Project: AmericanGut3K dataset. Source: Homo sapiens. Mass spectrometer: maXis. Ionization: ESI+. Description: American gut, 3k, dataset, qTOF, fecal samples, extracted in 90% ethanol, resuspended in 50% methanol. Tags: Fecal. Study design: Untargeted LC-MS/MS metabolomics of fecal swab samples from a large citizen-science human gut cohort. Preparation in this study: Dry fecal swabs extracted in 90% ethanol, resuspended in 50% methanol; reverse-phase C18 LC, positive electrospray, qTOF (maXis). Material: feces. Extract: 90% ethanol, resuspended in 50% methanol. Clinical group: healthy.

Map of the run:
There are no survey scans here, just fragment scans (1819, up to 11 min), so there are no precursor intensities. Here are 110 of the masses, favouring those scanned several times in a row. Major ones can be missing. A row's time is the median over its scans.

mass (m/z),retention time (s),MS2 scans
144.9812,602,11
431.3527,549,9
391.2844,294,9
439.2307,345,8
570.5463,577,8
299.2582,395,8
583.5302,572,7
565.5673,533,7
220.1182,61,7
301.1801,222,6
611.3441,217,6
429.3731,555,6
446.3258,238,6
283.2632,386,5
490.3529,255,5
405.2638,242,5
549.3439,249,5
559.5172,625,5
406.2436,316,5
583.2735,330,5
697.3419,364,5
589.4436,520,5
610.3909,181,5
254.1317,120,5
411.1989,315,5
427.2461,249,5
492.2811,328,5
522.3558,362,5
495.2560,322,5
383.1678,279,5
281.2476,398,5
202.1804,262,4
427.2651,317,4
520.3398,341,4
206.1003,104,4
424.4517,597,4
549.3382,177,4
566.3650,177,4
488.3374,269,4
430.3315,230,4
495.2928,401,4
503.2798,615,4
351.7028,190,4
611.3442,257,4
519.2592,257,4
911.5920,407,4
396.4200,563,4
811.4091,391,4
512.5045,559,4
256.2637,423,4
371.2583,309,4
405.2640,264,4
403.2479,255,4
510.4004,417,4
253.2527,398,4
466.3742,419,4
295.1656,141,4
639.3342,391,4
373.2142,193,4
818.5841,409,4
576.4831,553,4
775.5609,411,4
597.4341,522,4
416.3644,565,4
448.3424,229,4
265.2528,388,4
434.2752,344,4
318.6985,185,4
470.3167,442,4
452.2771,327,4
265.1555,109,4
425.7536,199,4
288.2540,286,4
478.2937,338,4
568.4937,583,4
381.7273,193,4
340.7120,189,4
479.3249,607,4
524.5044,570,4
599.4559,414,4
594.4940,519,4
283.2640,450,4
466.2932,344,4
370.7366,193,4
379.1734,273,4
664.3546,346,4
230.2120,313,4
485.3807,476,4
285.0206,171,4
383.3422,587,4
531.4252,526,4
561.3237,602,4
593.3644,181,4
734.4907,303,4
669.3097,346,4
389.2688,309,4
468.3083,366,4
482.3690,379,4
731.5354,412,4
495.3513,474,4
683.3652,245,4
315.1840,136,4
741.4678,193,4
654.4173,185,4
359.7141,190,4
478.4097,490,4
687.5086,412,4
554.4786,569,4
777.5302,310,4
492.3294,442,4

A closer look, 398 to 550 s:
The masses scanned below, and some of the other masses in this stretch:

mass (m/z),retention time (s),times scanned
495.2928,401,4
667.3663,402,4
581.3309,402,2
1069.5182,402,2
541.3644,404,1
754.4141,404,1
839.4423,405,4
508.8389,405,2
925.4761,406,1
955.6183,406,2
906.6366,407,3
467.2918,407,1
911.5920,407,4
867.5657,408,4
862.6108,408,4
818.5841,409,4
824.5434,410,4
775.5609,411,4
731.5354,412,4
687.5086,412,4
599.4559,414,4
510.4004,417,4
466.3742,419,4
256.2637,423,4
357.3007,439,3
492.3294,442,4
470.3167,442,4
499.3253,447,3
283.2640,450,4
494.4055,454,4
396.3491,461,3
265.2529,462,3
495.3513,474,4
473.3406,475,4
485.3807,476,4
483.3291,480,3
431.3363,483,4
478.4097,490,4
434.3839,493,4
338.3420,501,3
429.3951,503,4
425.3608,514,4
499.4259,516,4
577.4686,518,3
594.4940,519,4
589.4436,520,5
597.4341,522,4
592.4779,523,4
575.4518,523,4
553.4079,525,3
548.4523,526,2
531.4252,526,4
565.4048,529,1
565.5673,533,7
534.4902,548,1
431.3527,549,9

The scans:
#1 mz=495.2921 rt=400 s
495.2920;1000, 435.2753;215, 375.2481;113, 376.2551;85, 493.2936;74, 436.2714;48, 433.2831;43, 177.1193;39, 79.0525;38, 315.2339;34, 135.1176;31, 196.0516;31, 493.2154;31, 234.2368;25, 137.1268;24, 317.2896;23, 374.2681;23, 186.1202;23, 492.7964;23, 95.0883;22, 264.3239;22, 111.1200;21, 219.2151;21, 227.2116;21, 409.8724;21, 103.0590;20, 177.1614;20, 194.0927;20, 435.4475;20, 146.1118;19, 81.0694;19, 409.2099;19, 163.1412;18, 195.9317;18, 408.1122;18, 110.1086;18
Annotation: Best ion formula, uncertain: C25H44NaO8+. A better scan would help confirm this.

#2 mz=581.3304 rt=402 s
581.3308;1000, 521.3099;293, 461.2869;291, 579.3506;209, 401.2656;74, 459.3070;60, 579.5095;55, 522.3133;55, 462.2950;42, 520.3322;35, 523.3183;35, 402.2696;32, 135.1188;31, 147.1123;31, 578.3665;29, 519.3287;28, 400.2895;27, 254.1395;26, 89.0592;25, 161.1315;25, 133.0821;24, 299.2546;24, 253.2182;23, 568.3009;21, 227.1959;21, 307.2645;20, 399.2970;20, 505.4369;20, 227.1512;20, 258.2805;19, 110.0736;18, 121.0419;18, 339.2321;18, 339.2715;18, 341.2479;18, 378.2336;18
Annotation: Best ion formula, uncertain: C31H49O10+. A better scan would help confirm this.

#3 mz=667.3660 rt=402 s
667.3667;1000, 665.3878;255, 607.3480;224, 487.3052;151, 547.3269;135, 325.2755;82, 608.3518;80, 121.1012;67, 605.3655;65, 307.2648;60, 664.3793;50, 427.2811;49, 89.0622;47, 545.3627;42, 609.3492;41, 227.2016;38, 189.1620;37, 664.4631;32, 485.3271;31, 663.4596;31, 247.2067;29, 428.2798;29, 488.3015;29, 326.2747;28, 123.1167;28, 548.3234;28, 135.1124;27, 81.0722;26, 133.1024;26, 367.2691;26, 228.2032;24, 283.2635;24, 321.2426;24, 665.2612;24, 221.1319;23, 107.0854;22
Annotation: By mass alone: 135.1124 C5H15N2O2+, 123.1167 C9H15+, 121.1012 C9H13+, 107.0854 C8H11+.

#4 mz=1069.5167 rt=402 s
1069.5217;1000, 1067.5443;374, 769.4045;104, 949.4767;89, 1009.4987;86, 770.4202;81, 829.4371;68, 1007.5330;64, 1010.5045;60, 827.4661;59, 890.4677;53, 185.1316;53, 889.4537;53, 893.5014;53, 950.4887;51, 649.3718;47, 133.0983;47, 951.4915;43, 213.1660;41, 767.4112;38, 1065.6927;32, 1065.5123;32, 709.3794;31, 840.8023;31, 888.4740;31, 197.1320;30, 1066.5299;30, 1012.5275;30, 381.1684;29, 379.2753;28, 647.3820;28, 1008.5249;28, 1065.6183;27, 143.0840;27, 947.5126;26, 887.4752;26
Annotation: Best ion formula, uncertain: C51H82NaO22+. A better scan would help confirm this. Estimated probability 0.82.
Assigned peaks:
1069.5217 precursor
1010.5045 C49H79NaO20+•
1009.4987 C49H78NaO20+ loss of C2H4O2
951.4915 C47H76NaO18+ loss of C4H6O4
950.4887 C49H74O18+•
889.4537 C45H70NaO16+ loss of C6H12O6
887.4752 C46H72NaO15+ loss of C5H10O7
770.4202 C41H63NaO12+•
769.4045 C32H65O20+
709.3794 C37H57O13+
649.3718 C37H54NaO8+
381.1684 C21H26NaO5+
197.1320 C15H17+
185.1316 C14H17+

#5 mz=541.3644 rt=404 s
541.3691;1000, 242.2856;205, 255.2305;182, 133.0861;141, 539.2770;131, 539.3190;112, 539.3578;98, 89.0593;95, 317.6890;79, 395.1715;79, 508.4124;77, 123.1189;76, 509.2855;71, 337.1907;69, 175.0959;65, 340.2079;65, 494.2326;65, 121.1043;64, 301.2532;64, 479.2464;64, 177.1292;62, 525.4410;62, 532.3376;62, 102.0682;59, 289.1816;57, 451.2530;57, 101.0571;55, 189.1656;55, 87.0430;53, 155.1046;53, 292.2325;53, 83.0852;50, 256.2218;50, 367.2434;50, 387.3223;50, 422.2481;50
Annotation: By mass alone: 133.0861 C6H13O3+, 89.0593 C4H9O2+, 83.0852 C6H11+.

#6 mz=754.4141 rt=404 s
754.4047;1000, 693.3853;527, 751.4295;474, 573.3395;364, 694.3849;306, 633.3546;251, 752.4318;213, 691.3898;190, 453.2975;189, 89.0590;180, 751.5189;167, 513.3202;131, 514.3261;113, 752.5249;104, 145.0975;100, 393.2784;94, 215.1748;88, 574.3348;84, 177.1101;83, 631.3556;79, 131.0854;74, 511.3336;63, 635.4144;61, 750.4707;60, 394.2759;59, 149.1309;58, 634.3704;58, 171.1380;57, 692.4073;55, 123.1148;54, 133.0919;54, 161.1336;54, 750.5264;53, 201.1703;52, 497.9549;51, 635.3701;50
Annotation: By mass alone: 171.1380 C10H19O2+, 145.0975 C6H13N2O2+, 131.0854 C10H11+.

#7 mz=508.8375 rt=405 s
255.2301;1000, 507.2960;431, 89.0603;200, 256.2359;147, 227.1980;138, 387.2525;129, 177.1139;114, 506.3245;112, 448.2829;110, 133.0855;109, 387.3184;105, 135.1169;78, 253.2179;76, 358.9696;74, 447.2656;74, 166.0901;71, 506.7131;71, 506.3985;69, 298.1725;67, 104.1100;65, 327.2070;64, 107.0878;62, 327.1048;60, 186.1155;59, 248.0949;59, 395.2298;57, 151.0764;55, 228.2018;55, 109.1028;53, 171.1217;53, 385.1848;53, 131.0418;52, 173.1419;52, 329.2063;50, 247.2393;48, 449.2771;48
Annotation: By mass alone: 135.1169 C10H15+, 133.0855 C6H13O3+.

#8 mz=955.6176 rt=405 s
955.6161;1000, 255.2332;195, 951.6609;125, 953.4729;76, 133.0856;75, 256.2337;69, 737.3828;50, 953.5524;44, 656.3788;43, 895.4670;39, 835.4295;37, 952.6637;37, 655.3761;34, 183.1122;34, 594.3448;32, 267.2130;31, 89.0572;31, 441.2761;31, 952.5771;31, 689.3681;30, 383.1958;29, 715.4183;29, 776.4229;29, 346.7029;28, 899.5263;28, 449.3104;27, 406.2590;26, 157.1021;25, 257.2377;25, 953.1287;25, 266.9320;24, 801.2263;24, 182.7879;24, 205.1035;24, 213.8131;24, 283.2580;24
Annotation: Composition C46H92NaO18+; not identified further. This ion alone may not settle the call.

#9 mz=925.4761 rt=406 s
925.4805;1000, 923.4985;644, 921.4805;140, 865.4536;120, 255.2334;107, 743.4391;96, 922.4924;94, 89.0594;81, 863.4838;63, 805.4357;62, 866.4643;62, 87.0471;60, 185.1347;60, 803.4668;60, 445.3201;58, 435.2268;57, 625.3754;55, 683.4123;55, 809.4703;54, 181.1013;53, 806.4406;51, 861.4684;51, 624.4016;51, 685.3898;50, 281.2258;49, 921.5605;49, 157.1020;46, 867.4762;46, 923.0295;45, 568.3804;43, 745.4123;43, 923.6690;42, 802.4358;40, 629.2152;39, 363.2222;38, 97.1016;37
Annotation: Best ion formula, uncertain: C45H74NaO18+.

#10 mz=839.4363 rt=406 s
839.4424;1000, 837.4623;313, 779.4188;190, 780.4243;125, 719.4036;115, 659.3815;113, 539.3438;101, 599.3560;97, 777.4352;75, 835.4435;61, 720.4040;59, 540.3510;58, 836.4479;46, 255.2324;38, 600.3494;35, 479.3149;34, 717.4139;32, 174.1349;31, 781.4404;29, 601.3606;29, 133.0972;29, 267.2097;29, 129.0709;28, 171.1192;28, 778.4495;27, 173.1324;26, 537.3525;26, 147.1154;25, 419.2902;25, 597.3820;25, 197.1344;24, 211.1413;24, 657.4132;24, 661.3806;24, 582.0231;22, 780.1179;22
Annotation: By mass alone: 174.1349 C6H16N5O+, 173.1324 C13H17+, 133.0972 C5H13N2O2+.

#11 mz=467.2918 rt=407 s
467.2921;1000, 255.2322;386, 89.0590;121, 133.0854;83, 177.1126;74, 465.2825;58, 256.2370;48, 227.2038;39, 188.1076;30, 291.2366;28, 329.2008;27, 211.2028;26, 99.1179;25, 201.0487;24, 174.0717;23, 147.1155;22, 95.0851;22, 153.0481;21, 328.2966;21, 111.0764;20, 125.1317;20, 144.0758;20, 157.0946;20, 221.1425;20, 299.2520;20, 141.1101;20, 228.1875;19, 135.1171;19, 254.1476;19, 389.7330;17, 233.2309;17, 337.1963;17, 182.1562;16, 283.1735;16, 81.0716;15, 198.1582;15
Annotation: [M+Na]+ of C31H40O2; best candidate, uncertain: Menaquinone-4, CC(C)=CCCC(C)=CCCC(C)=CCCC(C)=CCC1=C(C)C(=O)c2ccccc2C1=O. A better scan would help confirm this. Estimated probability 0.53.
Candidates for C31H40O2 [M+Na]+, with the chance of each:
Menaquinone-4, CC(C)=CCCC(C)=CCCC(C)=CCCC(C)=CCC1=C(C)C(=O)c2ccccc2C1=O: 53%
none of these: 47%
Assigned peaks:
467.2921 precursor
255.2322 C16H31O2+
135.1171 C10H15+
125.1317 C9H17+
95.0851 C7H11+

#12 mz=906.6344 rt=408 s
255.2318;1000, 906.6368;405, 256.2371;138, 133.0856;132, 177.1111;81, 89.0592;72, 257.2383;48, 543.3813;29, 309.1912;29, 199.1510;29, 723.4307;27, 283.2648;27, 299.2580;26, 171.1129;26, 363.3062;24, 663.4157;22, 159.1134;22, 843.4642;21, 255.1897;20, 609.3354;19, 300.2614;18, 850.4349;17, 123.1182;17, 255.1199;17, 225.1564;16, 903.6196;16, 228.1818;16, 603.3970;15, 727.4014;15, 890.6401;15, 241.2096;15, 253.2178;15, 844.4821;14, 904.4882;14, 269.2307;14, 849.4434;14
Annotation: Comes out with scan 11, and the two masses fit one molecule, C31H40O2, as [M+Na]+ there and [2M+NH4]+ here. Going by this scan only: [M+NH4]+ of C44H88O17; probably CCCCCCCCCCCCCC(=O)OCCOCCOCCOCCOCCOCCOCCOCCOCCOCCOCCOCCOCCOCCOCCO or a near isomer. Estimated probability 0.75. Class: Fatty Acyls.
Assigned peaks:
906.6368 precursor
255.2318 C16H31O2+
133.0856 C6H13O3+
89.0592 C4H9O2+

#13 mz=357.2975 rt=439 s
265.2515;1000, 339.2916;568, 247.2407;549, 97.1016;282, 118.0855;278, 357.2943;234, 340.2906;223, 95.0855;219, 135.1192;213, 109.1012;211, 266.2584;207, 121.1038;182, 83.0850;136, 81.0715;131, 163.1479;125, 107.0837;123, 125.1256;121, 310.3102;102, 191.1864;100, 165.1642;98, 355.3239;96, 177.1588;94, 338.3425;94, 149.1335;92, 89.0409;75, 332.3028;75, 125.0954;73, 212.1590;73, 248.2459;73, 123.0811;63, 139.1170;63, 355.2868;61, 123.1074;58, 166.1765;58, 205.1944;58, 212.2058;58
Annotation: By mass alone: 109.1012 C8H13+, 97.1016 C7H13+, 95.0855 C7H11+.

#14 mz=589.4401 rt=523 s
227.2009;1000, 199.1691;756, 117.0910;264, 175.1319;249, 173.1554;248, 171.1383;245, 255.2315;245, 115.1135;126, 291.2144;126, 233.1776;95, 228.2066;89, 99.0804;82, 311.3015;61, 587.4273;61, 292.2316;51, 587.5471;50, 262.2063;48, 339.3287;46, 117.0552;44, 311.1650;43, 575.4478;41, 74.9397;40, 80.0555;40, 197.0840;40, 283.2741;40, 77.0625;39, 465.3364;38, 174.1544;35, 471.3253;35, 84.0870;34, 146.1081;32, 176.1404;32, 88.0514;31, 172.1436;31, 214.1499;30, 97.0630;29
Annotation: By mass alone: 171.1383 C10H19O2+, 117.0910 C6H13O2+, 99.0804 C6H11O+.

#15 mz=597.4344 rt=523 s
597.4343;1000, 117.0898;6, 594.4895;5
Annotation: Best ion formula, uncertain: C32H62NaO8+. This ion alone may not settle the call.

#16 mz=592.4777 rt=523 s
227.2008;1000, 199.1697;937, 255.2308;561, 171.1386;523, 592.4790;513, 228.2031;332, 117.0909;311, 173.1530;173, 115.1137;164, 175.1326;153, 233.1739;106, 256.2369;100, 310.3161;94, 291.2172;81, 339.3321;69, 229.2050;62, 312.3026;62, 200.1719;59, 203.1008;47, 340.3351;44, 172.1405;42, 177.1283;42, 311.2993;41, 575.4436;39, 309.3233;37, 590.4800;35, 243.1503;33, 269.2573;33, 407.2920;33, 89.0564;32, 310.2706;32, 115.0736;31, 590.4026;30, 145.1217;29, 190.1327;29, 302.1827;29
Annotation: Best ion formula, uncertain: C32H66NO8+. This ion alone may not settle the call. Estimated probability 0.76.
Assigned peaks:
592.4790 precursor
291.2172 C15H31O5+
233.1739 C12H25O4+
227.2008 C14H27O2+
199.1697 C12H23O2+
177.1283 C12H17O+
175.1326 C9H19O3+
173.1530 C10H21O2+
171.1386 C10H19O2+
117.0909 C6H13O2+

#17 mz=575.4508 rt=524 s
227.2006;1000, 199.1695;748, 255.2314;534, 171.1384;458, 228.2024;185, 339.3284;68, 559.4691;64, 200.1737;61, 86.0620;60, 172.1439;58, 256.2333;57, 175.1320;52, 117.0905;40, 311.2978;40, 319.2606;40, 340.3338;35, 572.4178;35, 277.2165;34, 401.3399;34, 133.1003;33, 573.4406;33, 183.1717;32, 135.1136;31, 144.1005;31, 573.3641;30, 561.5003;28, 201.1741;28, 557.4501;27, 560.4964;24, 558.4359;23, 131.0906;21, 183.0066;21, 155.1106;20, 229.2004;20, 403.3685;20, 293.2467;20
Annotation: Best ion formula, uncertain: C32H63O8+. Estimated probability 0.64.
Candidates for C32H62O8 [M+H]+, with the chance of each:
CCCCCCCCCCCCCC(=O)OCCOCCOCCOCCOCCOC(=O)CCCCCCC (in silico): 16%
none of these: 84%
Assigned peaks:
255.2314 C16H31O2+
227.2006 C14H27O2+
199.1695 C12H23O2+
175.1320 C9H19O3+
171.1384 C10H19O2+
117.0905 C6H13O2+

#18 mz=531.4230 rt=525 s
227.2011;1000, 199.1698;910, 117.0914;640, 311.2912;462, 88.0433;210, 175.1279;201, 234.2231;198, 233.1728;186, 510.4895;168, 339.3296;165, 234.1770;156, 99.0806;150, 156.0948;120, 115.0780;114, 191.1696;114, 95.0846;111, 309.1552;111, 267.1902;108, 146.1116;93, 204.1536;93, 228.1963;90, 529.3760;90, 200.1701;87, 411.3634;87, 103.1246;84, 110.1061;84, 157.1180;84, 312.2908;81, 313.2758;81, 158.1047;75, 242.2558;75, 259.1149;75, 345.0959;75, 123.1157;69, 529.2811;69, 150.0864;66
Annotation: Ranked ion formulas (unconfirmed): C34H59O2S+ 0.18. By mass alone: 117.0914 C6H13O2+, 99.0806 C6H11O+.

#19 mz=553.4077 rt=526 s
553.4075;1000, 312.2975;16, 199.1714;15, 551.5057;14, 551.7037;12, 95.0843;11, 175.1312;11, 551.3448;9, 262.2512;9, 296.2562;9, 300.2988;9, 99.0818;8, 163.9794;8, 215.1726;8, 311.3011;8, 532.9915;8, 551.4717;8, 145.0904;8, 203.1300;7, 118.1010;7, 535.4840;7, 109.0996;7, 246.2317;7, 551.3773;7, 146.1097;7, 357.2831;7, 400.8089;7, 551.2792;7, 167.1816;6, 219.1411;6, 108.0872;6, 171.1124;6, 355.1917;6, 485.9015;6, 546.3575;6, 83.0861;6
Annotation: Composition C30H58NaO7+; not identified further. This ion alone may not settle the call.

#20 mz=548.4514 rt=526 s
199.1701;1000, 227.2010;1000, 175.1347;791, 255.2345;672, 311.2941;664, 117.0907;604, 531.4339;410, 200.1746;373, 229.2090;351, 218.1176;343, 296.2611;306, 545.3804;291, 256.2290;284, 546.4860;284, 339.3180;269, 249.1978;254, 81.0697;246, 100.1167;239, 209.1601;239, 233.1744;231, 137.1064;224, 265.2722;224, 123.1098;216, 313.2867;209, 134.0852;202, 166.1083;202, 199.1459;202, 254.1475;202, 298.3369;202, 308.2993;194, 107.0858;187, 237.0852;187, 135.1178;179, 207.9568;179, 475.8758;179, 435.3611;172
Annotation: Best ion formula, uncertain: C30H62NO7+. A better scan would help confirm this.

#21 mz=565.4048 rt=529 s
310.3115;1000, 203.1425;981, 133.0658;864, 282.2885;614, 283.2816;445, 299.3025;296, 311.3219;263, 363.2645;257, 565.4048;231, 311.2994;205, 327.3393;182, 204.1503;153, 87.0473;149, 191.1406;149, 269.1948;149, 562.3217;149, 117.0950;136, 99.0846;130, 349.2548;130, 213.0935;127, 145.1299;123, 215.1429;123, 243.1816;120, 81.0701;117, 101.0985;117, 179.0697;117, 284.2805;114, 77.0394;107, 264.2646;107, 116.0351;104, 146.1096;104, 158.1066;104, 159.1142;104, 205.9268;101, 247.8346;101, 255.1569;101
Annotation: Composition C40H53O2+; not identified further. A better scan would help confirm this. Some main peaks are unassigned, so the spectrum may be mixed.

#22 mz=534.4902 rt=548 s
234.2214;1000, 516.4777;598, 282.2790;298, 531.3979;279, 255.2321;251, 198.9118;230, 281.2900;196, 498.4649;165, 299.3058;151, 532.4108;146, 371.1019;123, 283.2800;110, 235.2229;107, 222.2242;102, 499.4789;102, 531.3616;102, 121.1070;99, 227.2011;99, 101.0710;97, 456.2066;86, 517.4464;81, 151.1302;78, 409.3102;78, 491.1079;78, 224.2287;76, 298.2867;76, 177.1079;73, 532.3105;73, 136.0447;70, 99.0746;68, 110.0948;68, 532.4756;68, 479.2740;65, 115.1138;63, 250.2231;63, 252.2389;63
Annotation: Tentatively the lipid Cer 34:3;O2 (C34H63NO3, [M+H]+). A better scan would help confirm this. Estimated probability 0.68.
Assigned peaks:
516.4777 C34H62NO2+ loss of H2O
282.2790 C18H36NO+
255.2321 C16H31O2+
234.2214 C16H28N+
227.2011 C14H27O2+

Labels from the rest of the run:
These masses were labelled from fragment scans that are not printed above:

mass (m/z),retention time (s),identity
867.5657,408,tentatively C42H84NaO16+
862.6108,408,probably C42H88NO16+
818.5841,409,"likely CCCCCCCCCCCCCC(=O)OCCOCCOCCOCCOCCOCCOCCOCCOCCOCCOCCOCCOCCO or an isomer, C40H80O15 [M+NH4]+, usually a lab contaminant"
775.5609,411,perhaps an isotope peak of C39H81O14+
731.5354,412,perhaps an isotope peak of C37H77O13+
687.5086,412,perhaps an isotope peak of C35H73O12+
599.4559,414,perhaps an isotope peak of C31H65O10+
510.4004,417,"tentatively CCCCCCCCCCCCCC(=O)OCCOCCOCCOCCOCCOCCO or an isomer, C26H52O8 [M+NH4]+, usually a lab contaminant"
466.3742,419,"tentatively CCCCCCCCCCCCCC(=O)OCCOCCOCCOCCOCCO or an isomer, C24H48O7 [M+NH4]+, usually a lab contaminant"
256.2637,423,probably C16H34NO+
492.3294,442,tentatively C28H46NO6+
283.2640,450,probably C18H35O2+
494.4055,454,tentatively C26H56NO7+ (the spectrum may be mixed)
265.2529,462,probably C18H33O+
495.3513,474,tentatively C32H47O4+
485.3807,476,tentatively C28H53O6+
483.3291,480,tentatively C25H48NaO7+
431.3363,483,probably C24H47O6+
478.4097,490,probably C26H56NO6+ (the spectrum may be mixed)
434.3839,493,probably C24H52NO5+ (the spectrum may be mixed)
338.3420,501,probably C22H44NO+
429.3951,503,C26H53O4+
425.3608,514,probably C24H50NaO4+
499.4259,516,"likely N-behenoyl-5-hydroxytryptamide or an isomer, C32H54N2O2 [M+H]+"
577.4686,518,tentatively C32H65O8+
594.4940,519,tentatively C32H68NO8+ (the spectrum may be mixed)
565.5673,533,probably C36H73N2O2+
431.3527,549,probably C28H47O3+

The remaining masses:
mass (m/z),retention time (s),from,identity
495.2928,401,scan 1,tentatively C25H44NaO8+
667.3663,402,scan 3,unassigned
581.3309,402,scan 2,tentatively C31H49O10+
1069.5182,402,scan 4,tentatively C51H82NaO22+
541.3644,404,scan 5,unassigned
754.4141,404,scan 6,unassigned
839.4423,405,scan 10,unassigned
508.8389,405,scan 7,unassigned
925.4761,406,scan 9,tentatively C45H74NaO18+
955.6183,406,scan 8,probably C46H92NaO18+
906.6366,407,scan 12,"likely CCCCCCCCCCCCCC(=O)OCCOCCOCCOCCOCCOCCOCCOCCOCCOCCOCCOCCOCCOCCOCCO or an isomer, C44H88O17 [M+NH4]+, usually a lab contaminant"
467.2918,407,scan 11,"tentatively Menaquinone-4, C31H40O2 [M+Na]+"
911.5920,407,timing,"probably [M+Na]+ of the molecule that gives 906.6366 (C44H88O17), usually a lab contaminant"
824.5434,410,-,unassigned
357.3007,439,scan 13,unassigned
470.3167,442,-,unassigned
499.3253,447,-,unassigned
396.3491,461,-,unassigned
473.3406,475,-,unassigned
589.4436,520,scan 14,unassigned
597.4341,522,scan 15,tentatively C32H62NaO8+
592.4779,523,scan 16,tentatively C32H66NO8+
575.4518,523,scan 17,tentatively C32H63O8+
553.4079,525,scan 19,probably C30H58NaO7+
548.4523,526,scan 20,tentatively C30H62NO7+
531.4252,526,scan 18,unassigned
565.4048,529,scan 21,probably C40H53O2+ (the spectrum may be mixed)
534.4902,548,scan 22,"tentatively Cer 34:3;O2, C34H63NO3 [M+H]+"

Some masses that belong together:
- At 407 s, 2 masses probably come from one molecule, likely CCCCCCCCCCCCCC(=O)OCCOCCOCCOCCOCCOCCOCCOCCOCCOCCOCCOCCOCCOCCOCCO or an isomer (C44H88O17), usually a lab contaminant: 906.6366 [M+NH4]+ and 911.5920 [M+Na]+.